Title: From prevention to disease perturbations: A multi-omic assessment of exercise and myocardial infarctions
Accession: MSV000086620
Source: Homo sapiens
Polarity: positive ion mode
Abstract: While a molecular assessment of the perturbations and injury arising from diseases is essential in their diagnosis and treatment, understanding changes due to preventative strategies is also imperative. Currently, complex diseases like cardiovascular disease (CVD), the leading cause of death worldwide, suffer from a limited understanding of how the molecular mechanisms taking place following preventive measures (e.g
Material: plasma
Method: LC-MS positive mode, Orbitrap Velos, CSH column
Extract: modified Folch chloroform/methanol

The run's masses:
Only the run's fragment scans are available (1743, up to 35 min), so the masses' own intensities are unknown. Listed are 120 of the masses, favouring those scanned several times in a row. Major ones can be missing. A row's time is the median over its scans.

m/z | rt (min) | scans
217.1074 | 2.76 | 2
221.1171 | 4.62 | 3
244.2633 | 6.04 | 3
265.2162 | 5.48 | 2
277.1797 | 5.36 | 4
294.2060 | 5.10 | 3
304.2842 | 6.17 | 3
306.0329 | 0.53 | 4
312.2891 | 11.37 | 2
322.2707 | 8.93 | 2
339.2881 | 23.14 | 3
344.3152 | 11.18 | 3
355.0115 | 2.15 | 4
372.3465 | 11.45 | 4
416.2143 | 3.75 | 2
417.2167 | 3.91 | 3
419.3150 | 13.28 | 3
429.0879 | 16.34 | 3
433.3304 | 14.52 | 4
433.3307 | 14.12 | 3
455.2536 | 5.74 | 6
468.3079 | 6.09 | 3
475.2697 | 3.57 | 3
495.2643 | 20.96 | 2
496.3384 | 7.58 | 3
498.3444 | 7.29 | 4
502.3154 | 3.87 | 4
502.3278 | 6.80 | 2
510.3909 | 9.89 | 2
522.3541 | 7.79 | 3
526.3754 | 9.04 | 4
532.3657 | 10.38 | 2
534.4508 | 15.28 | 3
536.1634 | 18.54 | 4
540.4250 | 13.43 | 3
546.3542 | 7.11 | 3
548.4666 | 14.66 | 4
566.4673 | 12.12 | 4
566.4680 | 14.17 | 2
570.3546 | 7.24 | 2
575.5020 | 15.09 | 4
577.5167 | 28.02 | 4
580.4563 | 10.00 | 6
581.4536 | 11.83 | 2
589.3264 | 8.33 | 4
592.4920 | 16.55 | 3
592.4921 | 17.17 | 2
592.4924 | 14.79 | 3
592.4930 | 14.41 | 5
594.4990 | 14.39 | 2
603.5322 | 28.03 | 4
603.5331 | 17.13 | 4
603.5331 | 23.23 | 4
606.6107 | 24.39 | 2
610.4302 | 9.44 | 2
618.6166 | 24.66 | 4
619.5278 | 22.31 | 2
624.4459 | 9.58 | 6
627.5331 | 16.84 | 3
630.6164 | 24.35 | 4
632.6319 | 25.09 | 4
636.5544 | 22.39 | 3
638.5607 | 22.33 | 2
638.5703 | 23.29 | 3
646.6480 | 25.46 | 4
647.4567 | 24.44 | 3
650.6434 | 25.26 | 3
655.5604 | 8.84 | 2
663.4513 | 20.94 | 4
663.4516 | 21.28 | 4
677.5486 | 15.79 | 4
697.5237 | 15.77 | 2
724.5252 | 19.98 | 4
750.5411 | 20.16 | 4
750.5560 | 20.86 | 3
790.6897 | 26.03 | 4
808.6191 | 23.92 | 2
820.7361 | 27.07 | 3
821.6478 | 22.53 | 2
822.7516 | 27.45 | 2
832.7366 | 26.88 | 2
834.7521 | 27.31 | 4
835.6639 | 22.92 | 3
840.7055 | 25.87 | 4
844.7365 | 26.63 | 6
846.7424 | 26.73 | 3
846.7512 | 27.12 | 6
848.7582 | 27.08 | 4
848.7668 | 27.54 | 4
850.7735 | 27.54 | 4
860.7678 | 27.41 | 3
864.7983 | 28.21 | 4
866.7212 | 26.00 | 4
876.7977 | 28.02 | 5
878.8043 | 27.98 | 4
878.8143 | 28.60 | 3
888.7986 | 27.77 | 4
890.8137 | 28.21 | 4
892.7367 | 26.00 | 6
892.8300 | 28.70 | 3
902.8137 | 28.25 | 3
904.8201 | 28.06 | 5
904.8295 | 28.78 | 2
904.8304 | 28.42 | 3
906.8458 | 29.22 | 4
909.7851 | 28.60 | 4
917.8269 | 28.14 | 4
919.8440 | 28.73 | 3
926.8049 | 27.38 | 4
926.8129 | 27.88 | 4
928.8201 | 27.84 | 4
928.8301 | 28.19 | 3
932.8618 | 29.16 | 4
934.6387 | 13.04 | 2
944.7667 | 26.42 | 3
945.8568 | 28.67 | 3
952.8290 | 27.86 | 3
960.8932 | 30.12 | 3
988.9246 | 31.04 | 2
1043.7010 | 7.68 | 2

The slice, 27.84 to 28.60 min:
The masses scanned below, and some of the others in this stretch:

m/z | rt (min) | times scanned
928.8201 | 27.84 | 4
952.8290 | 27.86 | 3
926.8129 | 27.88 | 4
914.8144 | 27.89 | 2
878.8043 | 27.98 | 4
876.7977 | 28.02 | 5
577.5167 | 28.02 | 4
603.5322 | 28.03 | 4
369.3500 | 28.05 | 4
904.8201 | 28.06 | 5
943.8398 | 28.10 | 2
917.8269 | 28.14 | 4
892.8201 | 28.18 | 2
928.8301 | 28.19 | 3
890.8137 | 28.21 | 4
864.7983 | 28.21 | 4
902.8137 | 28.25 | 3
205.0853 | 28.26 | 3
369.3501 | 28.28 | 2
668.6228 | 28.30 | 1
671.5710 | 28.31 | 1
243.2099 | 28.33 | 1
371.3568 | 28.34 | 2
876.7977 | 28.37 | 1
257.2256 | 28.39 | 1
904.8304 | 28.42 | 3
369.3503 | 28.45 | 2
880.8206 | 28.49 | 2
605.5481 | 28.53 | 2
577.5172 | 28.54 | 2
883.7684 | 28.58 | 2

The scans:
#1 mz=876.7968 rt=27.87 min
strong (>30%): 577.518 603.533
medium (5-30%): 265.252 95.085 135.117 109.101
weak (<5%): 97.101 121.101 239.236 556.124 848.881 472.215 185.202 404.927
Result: triacylglycerol; TG 52:2; C55H102O6; [M+NH4]+.
Peaks:
- m/z 95.085 C7H11+
- m/z 97.101 C7H13+
- m/z 109.101 C8H13+
- m/z 135.117 C10H15+
- m/z 265.252 C18H33O+
- m/z 577.518 C37H69O4+
- m/z 603.533 C39H71O4+

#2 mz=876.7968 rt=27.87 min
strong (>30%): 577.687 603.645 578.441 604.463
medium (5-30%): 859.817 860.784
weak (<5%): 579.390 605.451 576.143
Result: Best ion formula, uncertain: C55H106NO6+. This scan alone may not settle the call.

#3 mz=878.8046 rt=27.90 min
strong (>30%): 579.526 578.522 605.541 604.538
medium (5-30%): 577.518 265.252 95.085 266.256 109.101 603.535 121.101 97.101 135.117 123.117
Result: Best ion formula, uncertain: C55H106NO6+. The selected precursor is its M+2 isotope peak.

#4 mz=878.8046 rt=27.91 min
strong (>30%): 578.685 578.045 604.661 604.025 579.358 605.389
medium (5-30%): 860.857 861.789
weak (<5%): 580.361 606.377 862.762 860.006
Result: Best ion formula, uncertain: C55H106NO6+. The selected precursor is its M+2 isotope peak.

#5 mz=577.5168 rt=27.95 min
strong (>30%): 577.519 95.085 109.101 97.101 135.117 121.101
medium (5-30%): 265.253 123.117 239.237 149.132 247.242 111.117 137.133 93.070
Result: The ion is C37H69O4+. Confidence 1.00. Class: Glycerolipids.
Peaks:
- m/z 93.070 C7H9+
- m/z 95.085 C7H11+
- m/z 97.101 C7H13+
- m/z 109.101 C8H13+
- m/z 111.117 C8H15+
- m/z 121.101 C9H13+
- m/z 123.117 C9H15+
- m/z 135.117 C10H15+
- m/z 137.133 C10H17+
- m/z 149.132 C11H17+
- m/z 239.237 C16H31O+
- m/z 247.242 C18H31+
- m/z 265.253 C18H33O+
- m/z 577.519 precursor

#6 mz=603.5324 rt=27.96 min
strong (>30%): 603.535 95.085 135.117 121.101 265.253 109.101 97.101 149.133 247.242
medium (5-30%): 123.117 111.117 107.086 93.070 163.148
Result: The ion is C39H71O4+. Confidence 1.00. Class: Glycerolipids.
Peaks:
- m/z 93.070 C7H9+
- m/z 95.085 C7H11+
- m/z 97.101 C7H13+
- m/z 107.086 C8H11+
- m/z 109.101 C8H13+
- m/z 111.117 C8H15+
- m/z 121.101 C9H13+
- m/z 123.117 C9H15+
- m/z 135.117 C10H15+
- m/z 149.133 C11H17+
- m/z 163.148 C12H19+
- m/z 247.242 C18H31+
- m/z 265.253 C18H33O+
- m/z 603.535 precursor

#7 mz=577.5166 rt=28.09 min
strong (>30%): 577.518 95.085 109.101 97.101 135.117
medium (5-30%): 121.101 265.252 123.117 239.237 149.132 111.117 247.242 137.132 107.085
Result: The ion is C37H69O4+. Confidence 1.00.
Peaks:
- m/z 95.085 C7H11+
- m/z 97.101 C7H13+
- m/z 107.085 C8H11+
- m/z 109.101 C8H13+
- m/z 111.117 C8H15+
- m/z 121.101 C9H13+
- m/z 123.117 C9H15+
- m/z 135.117 C10H15+
- m/z 137.132 C10H17+
- m/z 149.132 C11H17+
- m/z 239.237 C16H31O+
- m/z 247.242 C18H31+
- m/z 265.252 C18H33O+
- m/z 577.518 precursor

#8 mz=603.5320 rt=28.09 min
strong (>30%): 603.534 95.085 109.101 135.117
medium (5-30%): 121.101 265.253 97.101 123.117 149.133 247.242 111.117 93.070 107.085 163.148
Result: The ion is C39H71O4+. Confidence 1.00. Class: Glycerolipids.
Peaks:
- m/z 93.070 C7H9+
- m/z 95.085 C7H11+
- m/z 97.101 C7H13+
- m/z 107.085 C8H11+
- m/z 109.101 C8H13+
- m/z 111.117 C8H15+
- m/z 121.101 C9H13+
- m/z 123.117 C9H15+
- m/z 135.117 C10H15+
- m/z 149.133 C11H17+
- m/z 163.148 C12H19+
- m/z 247.242 C18H31+
- m/z 265.253 C18H33O+
- m/z 603.534 precursor

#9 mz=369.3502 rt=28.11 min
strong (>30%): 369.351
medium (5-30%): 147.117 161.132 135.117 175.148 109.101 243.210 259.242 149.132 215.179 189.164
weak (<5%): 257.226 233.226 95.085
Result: The ion is C27H45+. Confidence 1.00. Class: Steroids and steroid derivatives.
Peaks:
- m/z 95.085 C7H11+
- m/z 109.101 C8H13+
- m/z 135.117 C10H15+
- m/z 147.117 C11H15+
- m/z 149.132 C11H17+
- m/z 161.132 C12H17+
- m/z 175.148 C13H19+
- m/z 189.164 C14H21+
- m/z 215.179 C16H23+
- m/z 233.226 C17H29+
- m/z 243.210 C18H27+
- m/z 257.226 C19H29+
- m/z 259.242 C19H31+
- m/z 369.351 precursor

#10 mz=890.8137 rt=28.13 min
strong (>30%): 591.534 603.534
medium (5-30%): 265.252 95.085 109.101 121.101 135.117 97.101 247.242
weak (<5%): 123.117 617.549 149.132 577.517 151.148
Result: Lipid: TG 53:2 (C56H104O6, [M+NH4]+).
Peaks:
- m/z 95.085 C7H11+
- m/z 97.101 C7H13+
- m/z 109.101 C8H13+
- m/z 121.101 C9H13+
- m/z 123.117 C9H15+
- m/z 135.117 C10H15+
- m/z 247.242 C18H31+
- m/z 265.252 C18H33O+
- m/z 591.534 C38H71O4+
- m/z 603.534 C39H71O4+

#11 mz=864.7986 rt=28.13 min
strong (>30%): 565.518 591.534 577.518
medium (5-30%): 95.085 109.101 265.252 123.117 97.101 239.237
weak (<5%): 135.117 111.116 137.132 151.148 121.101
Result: Level 3: TG 51:1 | C54H102O6 | [M+NH4]+. Only the total of carbons and double bonds is known.
Peaks:
- m/z 95.085 C7H11+
- m/z 97.101 C7H13+
- m/z 109.101 C8H13+
- m/z 111.116 C8H15+
- m/z 123.117 C9H15+
- m/z 135.117 C10H15+
- m/z 239.237 C16H31O+
- m/z 265.252 C18H33O+
- m/z 565.518 C36H69O4+
- m/z 577.518 C37H69O4+
- m/z 591.534 C38H71O4+

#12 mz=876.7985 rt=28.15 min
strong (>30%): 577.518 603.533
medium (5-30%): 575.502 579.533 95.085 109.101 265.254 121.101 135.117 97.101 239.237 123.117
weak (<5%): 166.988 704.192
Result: Lipid: TG 52:2 (C55H102O6, [M+NH4]+).
Peaks:
- m/z 95.085 C7H11+
- m/z 97.101 C7H13+
- m/z 109.101 C8H13+
- m/z 121.101 C9H13+
- m/z 123.117 C9H15+
- m/z 135.117 C10H15+
- m/z 239.237 C16H31O+
- m/z 575.502 C37H67O4+
- m/z 577.518 C37H69O4+
- m/z 579.533 C37H71O4+
- m/z 603.533 C39H71O4+

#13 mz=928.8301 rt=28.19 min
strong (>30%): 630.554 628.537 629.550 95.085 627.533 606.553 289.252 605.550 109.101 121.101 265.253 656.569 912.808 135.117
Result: [M+NH4]+ of TG 56:4, C59H106O6 (rule-based lipid annotation).
Peaks:
- m/z 95.085 C7H11+
- m/z 109.101 C8H13+
- m/z 121.101 C9H13+
- m/z 135.117 C10H15+
- m/z 265.253 C18H33O+
- m/z 289.252 C20H33O+
- m/z 605.550 C39H73O4+
- m/z 627.533 C41H71O4+
- m/z 629.550 C41H73O4+

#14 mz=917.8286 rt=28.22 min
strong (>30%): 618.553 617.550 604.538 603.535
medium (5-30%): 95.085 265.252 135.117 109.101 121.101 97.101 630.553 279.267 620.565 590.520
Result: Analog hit: TG 53:3 | [M+NH4]+ | delta +29.0265 | +CH3N. (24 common, 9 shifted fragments) That gives C57H105NO6 ([M+NH4]+). The scaffold is a hypothesis.
Peaks:
- m/z 95.085 C7H11+
- m/z 97.101 C7H13+
- m/z 109.101 C8H13+
- m/z 121.101 C9H13+
- m/z 135.117 C10H15+
- m/z 265.252 C18H33O+
- m/z 279.267 C19H35O+
- m/z 603.535 C39H71O4+
- m/z 617.550 C40H73O4+

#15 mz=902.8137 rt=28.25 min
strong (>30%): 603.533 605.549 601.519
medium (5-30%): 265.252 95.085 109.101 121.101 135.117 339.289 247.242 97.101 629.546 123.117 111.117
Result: Level 3: TG 54:3 | C57H104O6 | [M+NH4]+.
Peaks:
- m/z 95.085 C7H11+
- m/z 97.101 C7H13+
- m/z 109.101 C8H13+
- m/z 111.117 C8H15+
- m/z 121.101 C9H13+
- m/z 123.117 C9H15+
- m/z 135.117 C10H15+
- m/z 247.242 C18H31+
- m/z 265.252 C18H33O+
- m/z 339.289 C21H39O3+
- m/z 601.519 C39H69O4+
- m/z 603.533 C39H71O4+
- m/z 605.549 C39H73O4+

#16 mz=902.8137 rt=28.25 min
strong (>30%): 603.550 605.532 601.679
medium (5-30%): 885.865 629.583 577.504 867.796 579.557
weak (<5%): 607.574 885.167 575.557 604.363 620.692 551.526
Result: The ion is C57H108NO6+. This scan alone may not settle the call.

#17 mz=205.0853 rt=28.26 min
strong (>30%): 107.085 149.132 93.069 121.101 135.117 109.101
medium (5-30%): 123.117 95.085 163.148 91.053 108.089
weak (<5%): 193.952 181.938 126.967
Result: The ion is C12H13O3+. Confidence 0.97.
Peaks:
- m/z 93.069 C7H9+
- m/z 107.085 C8H11+
- m/z 121.101 C9H13+

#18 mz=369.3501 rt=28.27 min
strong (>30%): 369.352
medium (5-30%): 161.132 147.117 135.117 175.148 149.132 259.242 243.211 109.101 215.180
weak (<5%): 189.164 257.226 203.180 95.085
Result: The ion is C27H45+. Confidence 1.00. Class: Steroids and steroid derivatives.
Peaks:
- m/z 95.085 C7H11+
- m/z 109.101 C8H13+
- m/z 135.117 C10H15+
- m/z 147.117 C11H15+
- m/z 149.132 C11H17+
- m/z 161.132 C12H17+
- m/z 175.148 C13H19+
- m/z 189.164 C14H21+
- m/z 203.180 C15H23+
- m/z 215.180 C16H23+
- m/z 243.211 C18H27+
- m/z 257.226 C19H29+
- m/z 259.242 C19H31+
- m/z 369.352 precursor

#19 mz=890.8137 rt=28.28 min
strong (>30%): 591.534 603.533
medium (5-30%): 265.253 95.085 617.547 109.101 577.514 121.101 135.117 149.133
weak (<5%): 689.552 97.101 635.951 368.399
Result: triacylglycerol; TG 53:2; C56H104O6; [M+NH4]+.
Peaks:
- m/z 95.085 C7H11+
- m/z 97.101 C7H13+
- m/z 109.101 C8H13+
- m/z 121.101 C9H13+
- m/z 135.117 C10H15+
- m/z 149.133 C11H17+
- m/z 265.253 C18H33O+
- m/z 591.534 C38H71O4+
- m/z 603.533 C39H71O4+

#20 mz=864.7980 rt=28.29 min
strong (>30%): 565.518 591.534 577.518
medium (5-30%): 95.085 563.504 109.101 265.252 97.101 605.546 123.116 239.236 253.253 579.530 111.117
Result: [M+NH4]+ of TG 51:1, C54H102O6 (rule-based lipid annotation).
Peaks:
- m/z 95.085 C7H11+
- m/z 97.101 C7H13+
- m/z 109.101 C8H13+
- m/z 111.117 C8H15+
- m/z 123.116 C9H15+
- m/z 239.236 C16H31O+
- m/z 253.253 C17H33O+
- m/z 265.252 C18H33O+
- m/z 563.504 C36H67O4+
- m/z 565.518 C36H69O4+
- m/z 577.518 C37H69O4+
- m/z 591.534 C38H71O4+

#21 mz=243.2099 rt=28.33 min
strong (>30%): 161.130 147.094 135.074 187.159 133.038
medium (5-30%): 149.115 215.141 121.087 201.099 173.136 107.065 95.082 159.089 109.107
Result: The ion is C18H27+. This scan alone may not settle the call. Much of the strong signal is not assigned to this ion.

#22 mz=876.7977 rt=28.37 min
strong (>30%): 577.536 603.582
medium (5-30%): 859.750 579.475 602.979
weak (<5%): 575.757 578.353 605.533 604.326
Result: Best ion formula, uncertain: C55H106NO6+. This scan alone may not settle the call.

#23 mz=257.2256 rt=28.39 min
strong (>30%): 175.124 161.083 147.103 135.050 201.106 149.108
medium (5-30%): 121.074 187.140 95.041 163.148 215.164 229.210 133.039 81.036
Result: The ion is C19H29+. This scan alone may not settle the call. Much of the strong signal is not assigned to this ion.

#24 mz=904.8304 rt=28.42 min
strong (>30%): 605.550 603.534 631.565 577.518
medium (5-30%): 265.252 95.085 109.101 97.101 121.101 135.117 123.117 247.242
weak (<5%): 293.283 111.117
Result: [M+NH4]+ of TG 54:2, C57H106O6 (rule-based lipid annotation).
Peaks:
- m/z 95.085 C7H11+
- m/z 97.101 C7H13+
- m/z 109.101 C8H13+
- m/z 111.117 C8H15+
- m/z 121.101 C9H13+
- m/z 123.117 C9H15+
- m/z 135.117 C10H15+
- m/z 247.242 C18H31+
- m/z 265.252 C18H33O+
- m/z 293.283 C20H37O+
- m/z 577.518 C37H69O4+
- m/z 603.534 C39H71O4+
- m/z 605.550 C39H73O4+
- m/z 631.565 C41H75O4+

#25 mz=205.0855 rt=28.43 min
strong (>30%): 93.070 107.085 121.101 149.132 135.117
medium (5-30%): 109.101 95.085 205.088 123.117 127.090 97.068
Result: The ion is C12H13O3+. Confidence 0.97.
Peaks:
- m/z 93.070 C7H9+
- m/z 107.085 C8H11+
- m/z 121.101 C9H13+
- m/z 205.088 precursor

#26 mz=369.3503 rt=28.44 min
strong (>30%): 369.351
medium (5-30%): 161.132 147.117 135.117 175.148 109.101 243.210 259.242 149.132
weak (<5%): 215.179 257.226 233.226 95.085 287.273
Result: The ion is C27H45+. Confidence 1.00. Class: Steroids and steroid derivatives.
Peaks:
- m/z 95.085 C7H11+
- m/z 109.101 C8H13+
- m/z 135.117 C10H15+
- m/z 147.117 C11H15+
- m/z 149.132 C11H17+
- m/z 161.132 C12H17+
- m/z 175.148 C13H19+
- m/z 215.179 C16H23+
- m/z 233.226 C17H29+
- m/z 243.210 C18H27+
- m/z 257.226 C19H29+
- m/z 259.242 C19H31+
- m/z 287.273 C21H35+
- m/z 369.351 precursor

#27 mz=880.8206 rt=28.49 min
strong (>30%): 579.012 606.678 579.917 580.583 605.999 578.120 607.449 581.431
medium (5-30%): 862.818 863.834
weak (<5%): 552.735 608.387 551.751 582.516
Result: Best ion formula, uncertain: C55H108NO6+. The selected precursor is its M+2 isotope peak.

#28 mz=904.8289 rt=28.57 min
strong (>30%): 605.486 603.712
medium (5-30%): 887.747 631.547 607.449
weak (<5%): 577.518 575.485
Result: Best ion formula, uncertain: C57H110NO6+. Much of the strong signal is not assigned to this ion.

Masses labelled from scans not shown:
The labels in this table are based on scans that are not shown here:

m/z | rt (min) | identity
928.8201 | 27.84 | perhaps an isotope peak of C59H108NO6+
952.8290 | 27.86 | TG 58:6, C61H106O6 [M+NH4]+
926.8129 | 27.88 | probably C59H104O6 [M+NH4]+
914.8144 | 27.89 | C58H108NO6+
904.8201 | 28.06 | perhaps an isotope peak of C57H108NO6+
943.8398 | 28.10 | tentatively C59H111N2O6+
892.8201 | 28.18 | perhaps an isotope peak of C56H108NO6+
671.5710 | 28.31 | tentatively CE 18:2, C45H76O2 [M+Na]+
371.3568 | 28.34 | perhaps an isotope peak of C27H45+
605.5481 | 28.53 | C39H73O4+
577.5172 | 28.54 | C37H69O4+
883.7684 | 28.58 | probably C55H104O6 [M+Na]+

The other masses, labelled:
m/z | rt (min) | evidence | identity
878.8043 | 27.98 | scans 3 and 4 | perhaps an isotope peak of C55H106NO6+
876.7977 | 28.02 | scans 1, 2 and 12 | TG 52:2, C55H102O6 [M+NH4]+
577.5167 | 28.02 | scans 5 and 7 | C37H69O4+
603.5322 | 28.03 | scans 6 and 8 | C39H71O4+
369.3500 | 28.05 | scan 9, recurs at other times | C27H45+ (perhaps background, or a peak's tail)
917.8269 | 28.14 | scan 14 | probably C57H105NO6 [M+NH4]+
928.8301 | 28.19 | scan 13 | TG 56:4, C59H106O6 [M+NH4]+
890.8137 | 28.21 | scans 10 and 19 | TG 53:2, C56H104O6 [M+NH4]+
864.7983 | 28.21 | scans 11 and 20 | TG 51:1, C54H102O6 [M+NH4]+
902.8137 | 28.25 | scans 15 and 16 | TG 54:3, C57H104O6 [M+NH4]+
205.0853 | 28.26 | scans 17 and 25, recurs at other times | C12H13O3+ (perhaps background, or a peak's tail)
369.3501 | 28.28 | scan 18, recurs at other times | C27H45+ (perhaps background, or a peak's tail)
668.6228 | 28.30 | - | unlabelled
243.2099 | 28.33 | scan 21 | probably C18H27+ (the spectrum may be mixed)
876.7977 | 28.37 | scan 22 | tentatively C55H106NO6+
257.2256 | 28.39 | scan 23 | probably C19H29+ (the spectrum may be mixed)
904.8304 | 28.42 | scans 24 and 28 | TG 54:2, C57H106O6 [M+NH4]+
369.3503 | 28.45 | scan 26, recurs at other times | C27H45+ (perhaps background, or a peak's tail)
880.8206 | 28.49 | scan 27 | perhaps an isotope peak of C55H108NO6+